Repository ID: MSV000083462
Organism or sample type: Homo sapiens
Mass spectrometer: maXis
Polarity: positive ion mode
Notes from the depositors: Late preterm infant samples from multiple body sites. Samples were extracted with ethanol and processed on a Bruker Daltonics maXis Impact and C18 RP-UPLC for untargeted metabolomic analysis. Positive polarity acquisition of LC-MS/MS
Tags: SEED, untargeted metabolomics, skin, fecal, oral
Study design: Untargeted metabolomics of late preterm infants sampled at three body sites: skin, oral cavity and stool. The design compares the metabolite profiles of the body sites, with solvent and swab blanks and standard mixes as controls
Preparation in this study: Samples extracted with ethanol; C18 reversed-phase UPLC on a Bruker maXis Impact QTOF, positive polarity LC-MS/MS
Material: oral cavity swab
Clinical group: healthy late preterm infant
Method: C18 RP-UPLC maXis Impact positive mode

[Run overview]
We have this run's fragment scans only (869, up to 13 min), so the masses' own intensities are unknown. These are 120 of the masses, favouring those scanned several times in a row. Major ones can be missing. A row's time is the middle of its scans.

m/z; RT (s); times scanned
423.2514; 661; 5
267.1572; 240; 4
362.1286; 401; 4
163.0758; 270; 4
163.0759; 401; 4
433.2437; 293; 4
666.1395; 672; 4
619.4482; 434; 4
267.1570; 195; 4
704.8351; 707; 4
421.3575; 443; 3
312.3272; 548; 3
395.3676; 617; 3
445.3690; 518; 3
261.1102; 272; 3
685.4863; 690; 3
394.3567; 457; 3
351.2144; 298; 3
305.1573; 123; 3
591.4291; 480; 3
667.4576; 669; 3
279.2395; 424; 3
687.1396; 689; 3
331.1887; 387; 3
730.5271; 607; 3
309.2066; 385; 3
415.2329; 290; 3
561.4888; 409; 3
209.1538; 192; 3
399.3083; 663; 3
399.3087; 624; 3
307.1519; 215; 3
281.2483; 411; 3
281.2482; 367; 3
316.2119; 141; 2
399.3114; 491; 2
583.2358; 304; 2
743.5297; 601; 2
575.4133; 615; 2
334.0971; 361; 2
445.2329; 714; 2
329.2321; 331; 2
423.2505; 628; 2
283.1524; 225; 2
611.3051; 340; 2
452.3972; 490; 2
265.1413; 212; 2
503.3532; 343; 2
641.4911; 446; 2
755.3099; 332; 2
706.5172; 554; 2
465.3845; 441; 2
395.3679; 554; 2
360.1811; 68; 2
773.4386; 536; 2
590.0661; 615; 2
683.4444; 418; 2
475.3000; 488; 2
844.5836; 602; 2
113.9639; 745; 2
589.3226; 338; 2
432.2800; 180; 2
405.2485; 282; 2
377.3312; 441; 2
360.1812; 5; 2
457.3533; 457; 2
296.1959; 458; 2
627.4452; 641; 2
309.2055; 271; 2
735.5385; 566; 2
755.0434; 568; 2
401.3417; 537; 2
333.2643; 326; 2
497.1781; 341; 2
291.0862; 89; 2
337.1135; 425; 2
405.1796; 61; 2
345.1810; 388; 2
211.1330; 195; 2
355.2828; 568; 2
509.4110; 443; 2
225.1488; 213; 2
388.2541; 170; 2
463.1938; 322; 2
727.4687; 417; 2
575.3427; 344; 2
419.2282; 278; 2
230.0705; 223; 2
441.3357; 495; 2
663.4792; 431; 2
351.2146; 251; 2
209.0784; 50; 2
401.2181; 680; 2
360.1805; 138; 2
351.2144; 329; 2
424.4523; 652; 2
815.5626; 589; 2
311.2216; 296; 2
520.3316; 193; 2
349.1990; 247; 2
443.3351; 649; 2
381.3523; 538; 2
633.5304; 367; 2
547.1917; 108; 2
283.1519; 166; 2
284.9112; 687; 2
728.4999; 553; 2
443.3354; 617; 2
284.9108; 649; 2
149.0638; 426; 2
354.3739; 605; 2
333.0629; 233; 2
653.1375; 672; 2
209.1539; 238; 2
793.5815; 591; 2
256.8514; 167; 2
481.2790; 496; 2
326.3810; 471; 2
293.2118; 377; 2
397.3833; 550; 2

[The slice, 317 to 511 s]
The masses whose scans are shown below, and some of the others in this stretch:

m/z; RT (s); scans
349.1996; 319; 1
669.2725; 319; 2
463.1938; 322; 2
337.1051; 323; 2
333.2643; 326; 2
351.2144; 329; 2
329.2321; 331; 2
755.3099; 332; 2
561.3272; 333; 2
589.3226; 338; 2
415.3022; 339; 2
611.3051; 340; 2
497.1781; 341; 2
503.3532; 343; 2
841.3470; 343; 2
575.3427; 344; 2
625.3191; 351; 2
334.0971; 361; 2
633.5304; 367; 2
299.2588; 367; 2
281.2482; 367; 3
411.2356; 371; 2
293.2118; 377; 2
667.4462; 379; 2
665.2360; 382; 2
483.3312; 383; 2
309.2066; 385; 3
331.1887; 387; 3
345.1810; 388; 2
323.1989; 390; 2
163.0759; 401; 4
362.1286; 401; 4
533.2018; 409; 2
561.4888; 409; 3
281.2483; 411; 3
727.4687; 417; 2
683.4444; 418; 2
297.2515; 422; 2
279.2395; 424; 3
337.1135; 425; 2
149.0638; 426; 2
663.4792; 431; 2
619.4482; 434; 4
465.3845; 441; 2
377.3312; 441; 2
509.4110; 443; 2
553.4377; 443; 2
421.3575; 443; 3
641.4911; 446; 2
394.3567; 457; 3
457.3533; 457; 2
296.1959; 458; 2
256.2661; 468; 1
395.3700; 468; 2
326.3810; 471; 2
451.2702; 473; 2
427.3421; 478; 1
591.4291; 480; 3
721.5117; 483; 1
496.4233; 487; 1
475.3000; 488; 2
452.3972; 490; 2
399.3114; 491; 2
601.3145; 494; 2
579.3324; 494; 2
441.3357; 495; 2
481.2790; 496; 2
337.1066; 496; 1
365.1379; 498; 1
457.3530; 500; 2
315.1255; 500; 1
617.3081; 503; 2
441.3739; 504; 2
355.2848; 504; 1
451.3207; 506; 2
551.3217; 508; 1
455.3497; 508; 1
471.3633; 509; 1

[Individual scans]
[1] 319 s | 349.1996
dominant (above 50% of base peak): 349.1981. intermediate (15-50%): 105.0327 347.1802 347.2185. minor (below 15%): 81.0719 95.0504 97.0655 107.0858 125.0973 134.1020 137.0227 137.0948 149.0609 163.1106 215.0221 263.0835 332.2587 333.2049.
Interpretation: Low-mass fragments fit 125.0973 C8H13O+, 107.0858 C8H11+, 95.0504 C6H7O+.

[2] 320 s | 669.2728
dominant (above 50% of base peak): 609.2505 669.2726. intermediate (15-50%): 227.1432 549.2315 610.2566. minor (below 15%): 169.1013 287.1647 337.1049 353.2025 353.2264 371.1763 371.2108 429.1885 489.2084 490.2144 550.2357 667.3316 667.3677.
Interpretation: Tentative composition C30H46NaO15+.
Annotated peaks: 669.2726 C30H46NaO15+ (precursor) | 609.2505 C28H42NaO13+ loss of C2H4O2 | 489.2084 C24H34NaO9+ | 429.1885 C22H30NaO7+ | 287.1647 C18H23O3+ | 227.1432 C16H19O+ | 169.1013 C13H13+

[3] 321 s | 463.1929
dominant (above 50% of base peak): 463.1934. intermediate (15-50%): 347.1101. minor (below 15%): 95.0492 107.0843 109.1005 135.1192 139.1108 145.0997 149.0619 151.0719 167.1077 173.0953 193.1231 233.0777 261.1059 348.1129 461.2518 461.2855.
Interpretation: Likely formula C22H32O9 ([M+Na]+, ion C22H32NaO9+). A better scan would help confirm this.
Annotated peaks: 463.1934 C22H32NaO9+ (precursor) | 347.1101 C16H20NaO7+ | 233.0777 C11H14NaO4+ | 193.1231 C12H17O2+ | 167.1077 C10H15O2+ | 151.0719 C7H12NaO2+ | 109.1005 C8H13+ | 95.0492 C6H7O+

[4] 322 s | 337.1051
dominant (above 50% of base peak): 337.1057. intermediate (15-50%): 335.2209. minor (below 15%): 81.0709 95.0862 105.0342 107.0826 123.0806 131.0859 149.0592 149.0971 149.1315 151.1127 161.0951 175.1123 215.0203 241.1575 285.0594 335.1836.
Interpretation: Ion formula C18H18NaO5+; adduct and structure open. A better scan would help confirm this.

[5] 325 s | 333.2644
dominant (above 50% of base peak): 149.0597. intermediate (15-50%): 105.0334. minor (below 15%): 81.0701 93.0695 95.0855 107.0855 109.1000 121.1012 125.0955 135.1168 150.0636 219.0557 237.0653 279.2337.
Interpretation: Tentative composition C18H37O5+. A better scan would help confirm this.

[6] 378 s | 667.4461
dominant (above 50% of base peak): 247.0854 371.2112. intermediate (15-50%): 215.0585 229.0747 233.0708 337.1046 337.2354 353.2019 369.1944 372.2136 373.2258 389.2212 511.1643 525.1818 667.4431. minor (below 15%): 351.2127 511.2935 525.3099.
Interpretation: Ranked ion formulas (unconfirmed): C34H69O8P2+, score 0.60. If right, neutral C34H68O8P2, [M+H]+. If C34H69O8P2+: assigned product ions: 525.3099 C25H51O7P2+, 511.2935 C24H49O7P2+, 389.2212 C16H39O6P2+, 373.2258 C16H39O5P2+, 371.2112 C16H37O5P2+, 369.1944 C16H35O5P2+, 337.2354 C20H33O4+, 247.0854 C7H21O5P2+, 233.0708 C6H19O5P2+, 229.0747 C7H19O4P2+, 215.0585 C6H17O4P2+.

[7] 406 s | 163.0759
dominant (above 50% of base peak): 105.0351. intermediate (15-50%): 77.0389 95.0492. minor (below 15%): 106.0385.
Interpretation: Tentative composition C10H11O2+. A better scan would help confirm this. Much of the strong signal is not assigned to this ion.

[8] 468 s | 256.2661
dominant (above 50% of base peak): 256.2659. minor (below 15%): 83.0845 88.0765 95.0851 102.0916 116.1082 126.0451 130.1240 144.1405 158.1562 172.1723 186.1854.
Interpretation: [M+H]+ of C16H33NO; a weak lead is amylamine-C11:0, CCCCCCCCCCC(=O)NCCCCC or something close to it. A better scan would help confirm this.
Annotated peaks: 256.2659 C16H34NO+ (precursor) | 186.1854 C11H24NO+ loss of C5H10 | 130.1240 C7H16NO+ | 116.1082 C6H14NO+ | 102.0916 C5H12NO+ | 95.0851 C7H11+ | 88.0765 C4H10NO+ | 83.0845 C6H11+

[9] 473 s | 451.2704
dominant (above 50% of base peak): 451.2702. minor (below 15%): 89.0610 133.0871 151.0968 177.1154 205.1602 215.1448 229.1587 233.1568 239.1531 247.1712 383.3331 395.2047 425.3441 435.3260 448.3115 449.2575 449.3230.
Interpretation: Tentative composition C25H39O7+.

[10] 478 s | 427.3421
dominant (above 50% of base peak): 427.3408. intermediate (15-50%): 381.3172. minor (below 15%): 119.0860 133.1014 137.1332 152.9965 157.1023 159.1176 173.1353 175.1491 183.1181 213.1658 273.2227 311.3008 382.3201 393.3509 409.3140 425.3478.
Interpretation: Tentative composition C25H47O5+.

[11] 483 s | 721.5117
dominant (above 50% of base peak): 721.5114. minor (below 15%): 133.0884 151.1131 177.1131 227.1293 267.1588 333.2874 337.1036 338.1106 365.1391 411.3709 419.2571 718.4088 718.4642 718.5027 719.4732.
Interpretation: Tentative composition C36H74NaO12+. This ion alone may not settle the call.

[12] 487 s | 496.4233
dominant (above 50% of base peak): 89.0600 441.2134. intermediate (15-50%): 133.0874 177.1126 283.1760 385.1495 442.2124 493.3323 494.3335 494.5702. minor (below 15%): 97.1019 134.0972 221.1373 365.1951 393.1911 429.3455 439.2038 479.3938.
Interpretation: Tentative composition C26H58NO7+. A better scan would help confirm this.

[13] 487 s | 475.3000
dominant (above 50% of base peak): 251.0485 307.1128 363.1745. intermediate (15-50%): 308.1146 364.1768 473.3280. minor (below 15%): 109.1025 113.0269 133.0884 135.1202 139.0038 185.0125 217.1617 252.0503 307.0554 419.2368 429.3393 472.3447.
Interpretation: Ion formula C28H44O4P+; adduct and structure open. A better scan would help confirm this.

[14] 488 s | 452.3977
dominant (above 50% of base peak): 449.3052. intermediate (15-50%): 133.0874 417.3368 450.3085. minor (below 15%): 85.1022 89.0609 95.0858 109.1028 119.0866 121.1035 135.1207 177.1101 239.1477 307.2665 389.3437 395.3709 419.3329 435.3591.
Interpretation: Tentative composition C24H54NO6+. A better scan would help confirm this. Much of the strong signal is not assigned to this ion.

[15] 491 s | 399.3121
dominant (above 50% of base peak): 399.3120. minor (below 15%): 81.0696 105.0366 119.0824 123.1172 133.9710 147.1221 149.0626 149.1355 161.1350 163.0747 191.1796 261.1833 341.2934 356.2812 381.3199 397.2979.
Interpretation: Low-mass fragments fit 123.1172 C9H15+, 81.0696 C6H9+.

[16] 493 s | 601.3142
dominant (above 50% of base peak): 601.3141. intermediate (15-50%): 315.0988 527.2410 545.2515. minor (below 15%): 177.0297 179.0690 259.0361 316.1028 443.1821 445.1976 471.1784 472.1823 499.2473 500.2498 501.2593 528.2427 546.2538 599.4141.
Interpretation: Likely formula C28H51O10P ([M+Na]+, ion C28H51NaO10P+). A better scan would help confirm this.
Annotated peaks: 601.3141 C28H51NaO10P+ (precursor) | 545.2515 C24H43NaO10P+ loss of C4H8 | 527.2410 C24H41NaO9P+ loss of C4H10O | 471.1784 C20H33NaO9P+ | 443.1821 C19H33NaO8P+ | 177.0297 C4H11NaO4P+

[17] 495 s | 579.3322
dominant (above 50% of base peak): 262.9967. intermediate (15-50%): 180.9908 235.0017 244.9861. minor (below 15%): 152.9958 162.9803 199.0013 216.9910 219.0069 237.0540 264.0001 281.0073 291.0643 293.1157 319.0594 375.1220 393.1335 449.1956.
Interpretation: Comes out with scan 16, and together they fit one molecule, C28H51O10P, as [M+Na]+ there and [M+H]+ here. The ion is then C28H52O10P+.

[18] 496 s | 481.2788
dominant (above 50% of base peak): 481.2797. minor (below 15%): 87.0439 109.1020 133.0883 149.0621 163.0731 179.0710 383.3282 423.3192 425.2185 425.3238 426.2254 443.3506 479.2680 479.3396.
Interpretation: Ion formula C24H42NaO8+; adduct and structure open. This ion alone may not settle the call.

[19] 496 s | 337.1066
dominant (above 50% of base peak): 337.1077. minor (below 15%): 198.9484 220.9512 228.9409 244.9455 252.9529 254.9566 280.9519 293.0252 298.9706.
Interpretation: Tentative composition C18H18NaO5+. A better scan would help confirm this.

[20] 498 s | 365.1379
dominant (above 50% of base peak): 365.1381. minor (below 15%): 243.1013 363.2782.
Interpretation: Likely formula C20H22O5 ([M+Na]+, ion C20H22NaO5+). Likely class: Benzene and substituted derivatives. A better scan would help confirm this.
Possible structures for C20H22O5 [M+Na]+ (probability): Di(propylene glycol) dibenzoate, CC(COCC(C)OC(=O)c1ccccc1)OC(=O)c1ccccc1: 0.20 | 2-(2-benzoyloxypropoxy)propyl benzoate, CC(COC(=O)c1ccccc1)OCC(C)OC(=O)c1ccccc1: 0.15 | 3-(3-benzoyloxypropoxy)propyl benzoate, O=C(OCCCOCCCOC(=O)c1ccccc1)c1ccccc1: 0.10 | 2-(1-benzoyloxypropan-2-yloxy)propyl benzoate, CC(COC(=O)c1ccccc1)OC(C)COC(=O)c1ccccc1: 0.05 | other: 0.50

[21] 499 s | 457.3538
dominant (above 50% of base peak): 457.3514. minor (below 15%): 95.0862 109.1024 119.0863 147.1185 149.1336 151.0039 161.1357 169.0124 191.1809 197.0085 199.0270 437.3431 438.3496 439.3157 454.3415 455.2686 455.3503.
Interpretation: Low-mass fragments fit 149.1336 C11H17+, 119.0863 C9H11+, 109.1024 C8H13+, 95.0862 C7H11+.

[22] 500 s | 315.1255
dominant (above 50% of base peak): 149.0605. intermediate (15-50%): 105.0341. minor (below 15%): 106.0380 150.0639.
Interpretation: Likely Diethylene glycol dibenzoate, O=C(OCCOCCOC(=O)c1ccccc1)c1ccccc1 or a close isomer (C18H18O5, [M+H]+).
Possible structures for C18H18O5 [M+H]+ (probability): Diethylene glycol dibenzoate, O=C(OCCOCCOC(=O)c1ccccc1)c1ccccc1: 0.45 | other: 0.55
Annotated peaks: 149.0605 C9H9O2+ | 105.0341 C7H5O+

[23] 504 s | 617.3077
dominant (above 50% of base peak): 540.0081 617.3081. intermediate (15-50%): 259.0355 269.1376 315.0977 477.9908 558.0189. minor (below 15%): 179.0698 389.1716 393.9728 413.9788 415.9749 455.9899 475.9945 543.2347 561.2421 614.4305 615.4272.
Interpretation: Tentative composition C28H51NaO11P+.

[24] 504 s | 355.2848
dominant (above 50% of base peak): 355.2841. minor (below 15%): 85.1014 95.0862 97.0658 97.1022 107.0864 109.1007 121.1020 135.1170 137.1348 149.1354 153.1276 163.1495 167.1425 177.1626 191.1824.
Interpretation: Likely formula C21H38O4 ([M+H]+, ion C21H39O4+).
Possible structures for C21H38O4 [M+H]+ (probability): 1,4-dioxacyclotricosane-5,23-dione, O=C1CCCCCCCCCCCCCCCCCC(=O)OCCO1: 0.25 | 1,6-dioxacyclotricosane-7,23-dione, O=C1CCCCCCCCCCCCCCCC(=O)OCCCCO1: 0.08 | other: 0.67
Annotated peaks: 355.2841 C21H39O4+ (precursor) | 177.1626 C13H21+ | 167.1425 C11H19O+ | 163.1495 C12H19+ | 153.1276 C10H17O+ | 135.1170 C10H15+ | 121.1020 C9H13+ | 109.1007 C8H13+ | 107.0864 C8H11+ | 97.1022 C7H13+ | 97.0658 C6H9O+ | 95.0862 C7H11+ | 85.1014 C6H13+

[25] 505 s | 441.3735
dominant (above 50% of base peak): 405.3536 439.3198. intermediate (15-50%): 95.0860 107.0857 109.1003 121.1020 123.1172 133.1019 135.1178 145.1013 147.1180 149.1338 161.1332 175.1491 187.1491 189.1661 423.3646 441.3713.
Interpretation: Likely formula C30H48O2 ([M+H]+, ion C30H49O2+).
Annotated peaks: 441.3713 C30H49O2+ (precursor) | 423.3646 C30H47O+ loss of H2O | 405.3536 C30H45+ loss of 2 H2O | 187.1491 C14H19+ | 175.1491 C13H19+ | 161.1332 C12H17+ | 149.1338 C11H17+ | 147.1180 C11H15+ | 145.1013 C11H13+ | 135.1178 C10H15+ | 133.1019 C10H13+ | 123.1172 C9H15+ | 121.1020 C9H13+ | 109.1003 C8H13+ | 107.0857 C8H11+ | 95.0860 C7H11+

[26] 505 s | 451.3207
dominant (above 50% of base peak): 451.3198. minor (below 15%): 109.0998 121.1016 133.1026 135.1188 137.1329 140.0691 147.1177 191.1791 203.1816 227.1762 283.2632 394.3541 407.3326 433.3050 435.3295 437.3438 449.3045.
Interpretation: Tentative composition C30H43O3+.

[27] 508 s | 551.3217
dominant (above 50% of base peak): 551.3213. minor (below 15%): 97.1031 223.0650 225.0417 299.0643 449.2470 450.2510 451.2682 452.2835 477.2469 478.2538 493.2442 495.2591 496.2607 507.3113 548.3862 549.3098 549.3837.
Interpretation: Tentative composition C28H48NaO9+. This ion alone may not settle the call.

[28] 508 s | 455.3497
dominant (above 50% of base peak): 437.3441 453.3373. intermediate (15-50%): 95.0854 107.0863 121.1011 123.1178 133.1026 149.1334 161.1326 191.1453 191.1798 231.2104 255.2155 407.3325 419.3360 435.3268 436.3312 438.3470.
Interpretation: Tentative composition C30H47O3+.
Annotated peaks: 437.3441 C30H45O2+ loss of H2O | 407.3325 C29H43O+ loss of CH4O2 | 231.2104 C17H27+ | 191.1798 C14H23+ | 161.1326 C12H17+ | 149.1334 C11H17+ | 133.1026 C10H13+ | 123.1178 C9H15+ | 121.1011 C9H13+ | 107.0863 C8H11+ | 95.0854 C7H11+

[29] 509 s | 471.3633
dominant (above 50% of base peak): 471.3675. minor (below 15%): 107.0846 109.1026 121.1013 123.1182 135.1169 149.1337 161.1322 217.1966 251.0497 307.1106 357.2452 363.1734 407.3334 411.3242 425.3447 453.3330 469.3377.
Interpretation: Low-mass fragments fit 149.1337 C11H17+, 135.1169 C10H15+, 123.1182 C9H15+, 121.1013 C9H13+, 109.1026 C8H13+.

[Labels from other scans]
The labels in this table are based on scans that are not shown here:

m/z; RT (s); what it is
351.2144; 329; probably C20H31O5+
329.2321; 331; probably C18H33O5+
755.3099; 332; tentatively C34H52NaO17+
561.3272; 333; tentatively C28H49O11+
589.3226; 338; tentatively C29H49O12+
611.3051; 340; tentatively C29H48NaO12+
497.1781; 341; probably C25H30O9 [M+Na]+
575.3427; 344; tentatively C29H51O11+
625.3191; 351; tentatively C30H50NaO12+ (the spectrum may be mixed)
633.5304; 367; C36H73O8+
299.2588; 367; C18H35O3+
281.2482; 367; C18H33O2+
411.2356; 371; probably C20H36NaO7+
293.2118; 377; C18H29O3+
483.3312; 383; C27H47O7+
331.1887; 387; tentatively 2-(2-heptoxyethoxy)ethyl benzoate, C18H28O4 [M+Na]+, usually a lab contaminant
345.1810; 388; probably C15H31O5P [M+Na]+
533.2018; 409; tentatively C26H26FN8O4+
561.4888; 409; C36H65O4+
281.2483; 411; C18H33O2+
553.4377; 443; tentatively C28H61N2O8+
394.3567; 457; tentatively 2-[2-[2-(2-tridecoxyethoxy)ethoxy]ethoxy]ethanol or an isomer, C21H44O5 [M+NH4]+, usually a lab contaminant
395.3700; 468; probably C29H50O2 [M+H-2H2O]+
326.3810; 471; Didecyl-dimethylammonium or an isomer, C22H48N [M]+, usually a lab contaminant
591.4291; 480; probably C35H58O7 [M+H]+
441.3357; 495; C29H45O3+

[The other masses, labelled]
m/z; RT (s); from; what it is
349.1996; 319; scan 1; unknown
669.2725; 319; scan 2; tentatively C30H46NaO15+
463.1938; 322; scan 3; probably C22H32O9 [M+Na]+
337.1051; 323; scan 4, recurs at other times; probably C18H18NaO5+ (perhaps background, or a peak's tail)
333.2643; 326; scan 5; tentatively C18H37O5+
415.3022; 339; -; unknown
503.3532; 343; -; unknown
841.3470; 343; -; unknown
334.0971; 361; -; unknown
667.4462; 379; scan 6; unknown
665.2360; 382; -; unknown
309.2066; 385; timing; probably [M+H]+ of the molecule that gives 331.1887 (tentatively 2-(2-heptoxyethoxy)ethyl benzoate), usually a lab contaminant
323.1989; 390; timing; probably [M+H]+ of the molecule that gives 345.1810 (C15H31O5P)
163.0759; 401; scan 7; tentatively C10H11O2+ (the spectrum may be mixed)
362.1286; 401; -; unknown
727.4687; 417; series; probably an ethoxylated polymer, in a series 44.026 Da apart in neutral mass
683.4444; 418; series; probably an ethoxylated polymer, in a series 44.026 Da apart in neutral mass
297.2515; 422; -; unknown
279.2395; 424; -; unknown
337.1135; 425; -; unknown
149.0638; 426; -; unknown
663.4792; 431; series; probably an ethoxylated polymer, in a series 44.026 Da apart in neutral mass
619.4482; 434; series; probably an ethoxylated polymer, in a series 44.026 Da apart in neutral mass
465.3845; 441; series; probably an ethoxylated polymer, in a series 44.026 Da apart in neutral mass
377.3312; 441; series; probably an ethoxylated polymer, in a series 44.026 Da apart in neutral mass
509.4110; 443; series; probably an ethoxylated polymer, in a series 44.026 Da apart in neutral mass
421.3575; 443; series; probably an ethoxylated polymer, in a series 44.026 Da apart in neutral mass
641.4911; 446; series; probably an ethoxylated polymer, in a series 44.026 Da apart in neutral mass
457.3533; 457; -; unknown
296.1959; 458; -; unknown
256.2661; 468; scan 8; tentatively amylamine-C11:0 or an isomer, C16H33NO [M+H]+
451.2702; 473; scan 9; tentatively C25H39O7+
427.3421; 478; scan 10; tentatively C25H47O5+
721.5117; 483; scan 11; tentatively C36H74NaO12+
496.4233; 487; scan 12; tentatively C26H58NO7+, in a PEG-type series, so probably a contaminant
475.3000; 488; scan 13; probably C28H44O4P+
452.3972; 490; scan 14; tentatively C24H54NO6+ (the spectrum may be mixed), in a PEG-type series, so probably a contaminant
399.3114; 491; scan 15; unknown
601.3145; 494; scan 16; probably C28H51O10P [M+Na]+
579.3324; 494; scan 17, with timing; probably [M+H]+ of the molecule that gives 601.3145 (C28H51O10P)
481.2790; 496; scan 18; probably C24H42NaO8+
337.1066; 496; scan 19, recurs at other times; tentatively C18H18NaO5+ (perhaps background, or a peak's tail)
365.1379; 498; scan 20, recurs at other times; probably C20H22O5 [M+Na]+ (perhaps background, or a peak's tail)
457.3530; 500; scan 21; unknown
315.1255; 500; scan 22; likely Diethylene glycol dibenzoate or an isomer, C18H18O5 [M+H]+, usually a lab contaminant
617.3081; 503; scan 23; tentatively C28H51NaO11P+
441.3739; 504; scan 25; probably C30H48O2 [M+H]+
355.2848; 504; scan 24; probably C21H38O4 [M+H]+
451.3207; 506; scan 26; tentatively C30H43O3+
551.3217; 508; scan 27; tentatively C28H48NaO9+
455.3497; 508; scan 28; tentatively C30H47O3+
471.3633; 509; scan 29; unknown

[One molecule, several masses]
- At 387 s, 2 masses probably come from one molecule, tentatively 2-(2-heptoxyethoxy)ethyl benzoate (C18H28O4), usually a lab contaminant: 331.1887 [M+Na]+ and 309.2066 [M+H]+.
- At 388 s, 2 masses probably come from one molecule, C15H31O5P: 345.1810 [M+Na]+ and 323.1989 [M+H]+.
- At 494 s, 2 masses probably come from one molecule, C28H51O10P: 601.3145 [M+Na]+ and 579.3324 [M+H]+.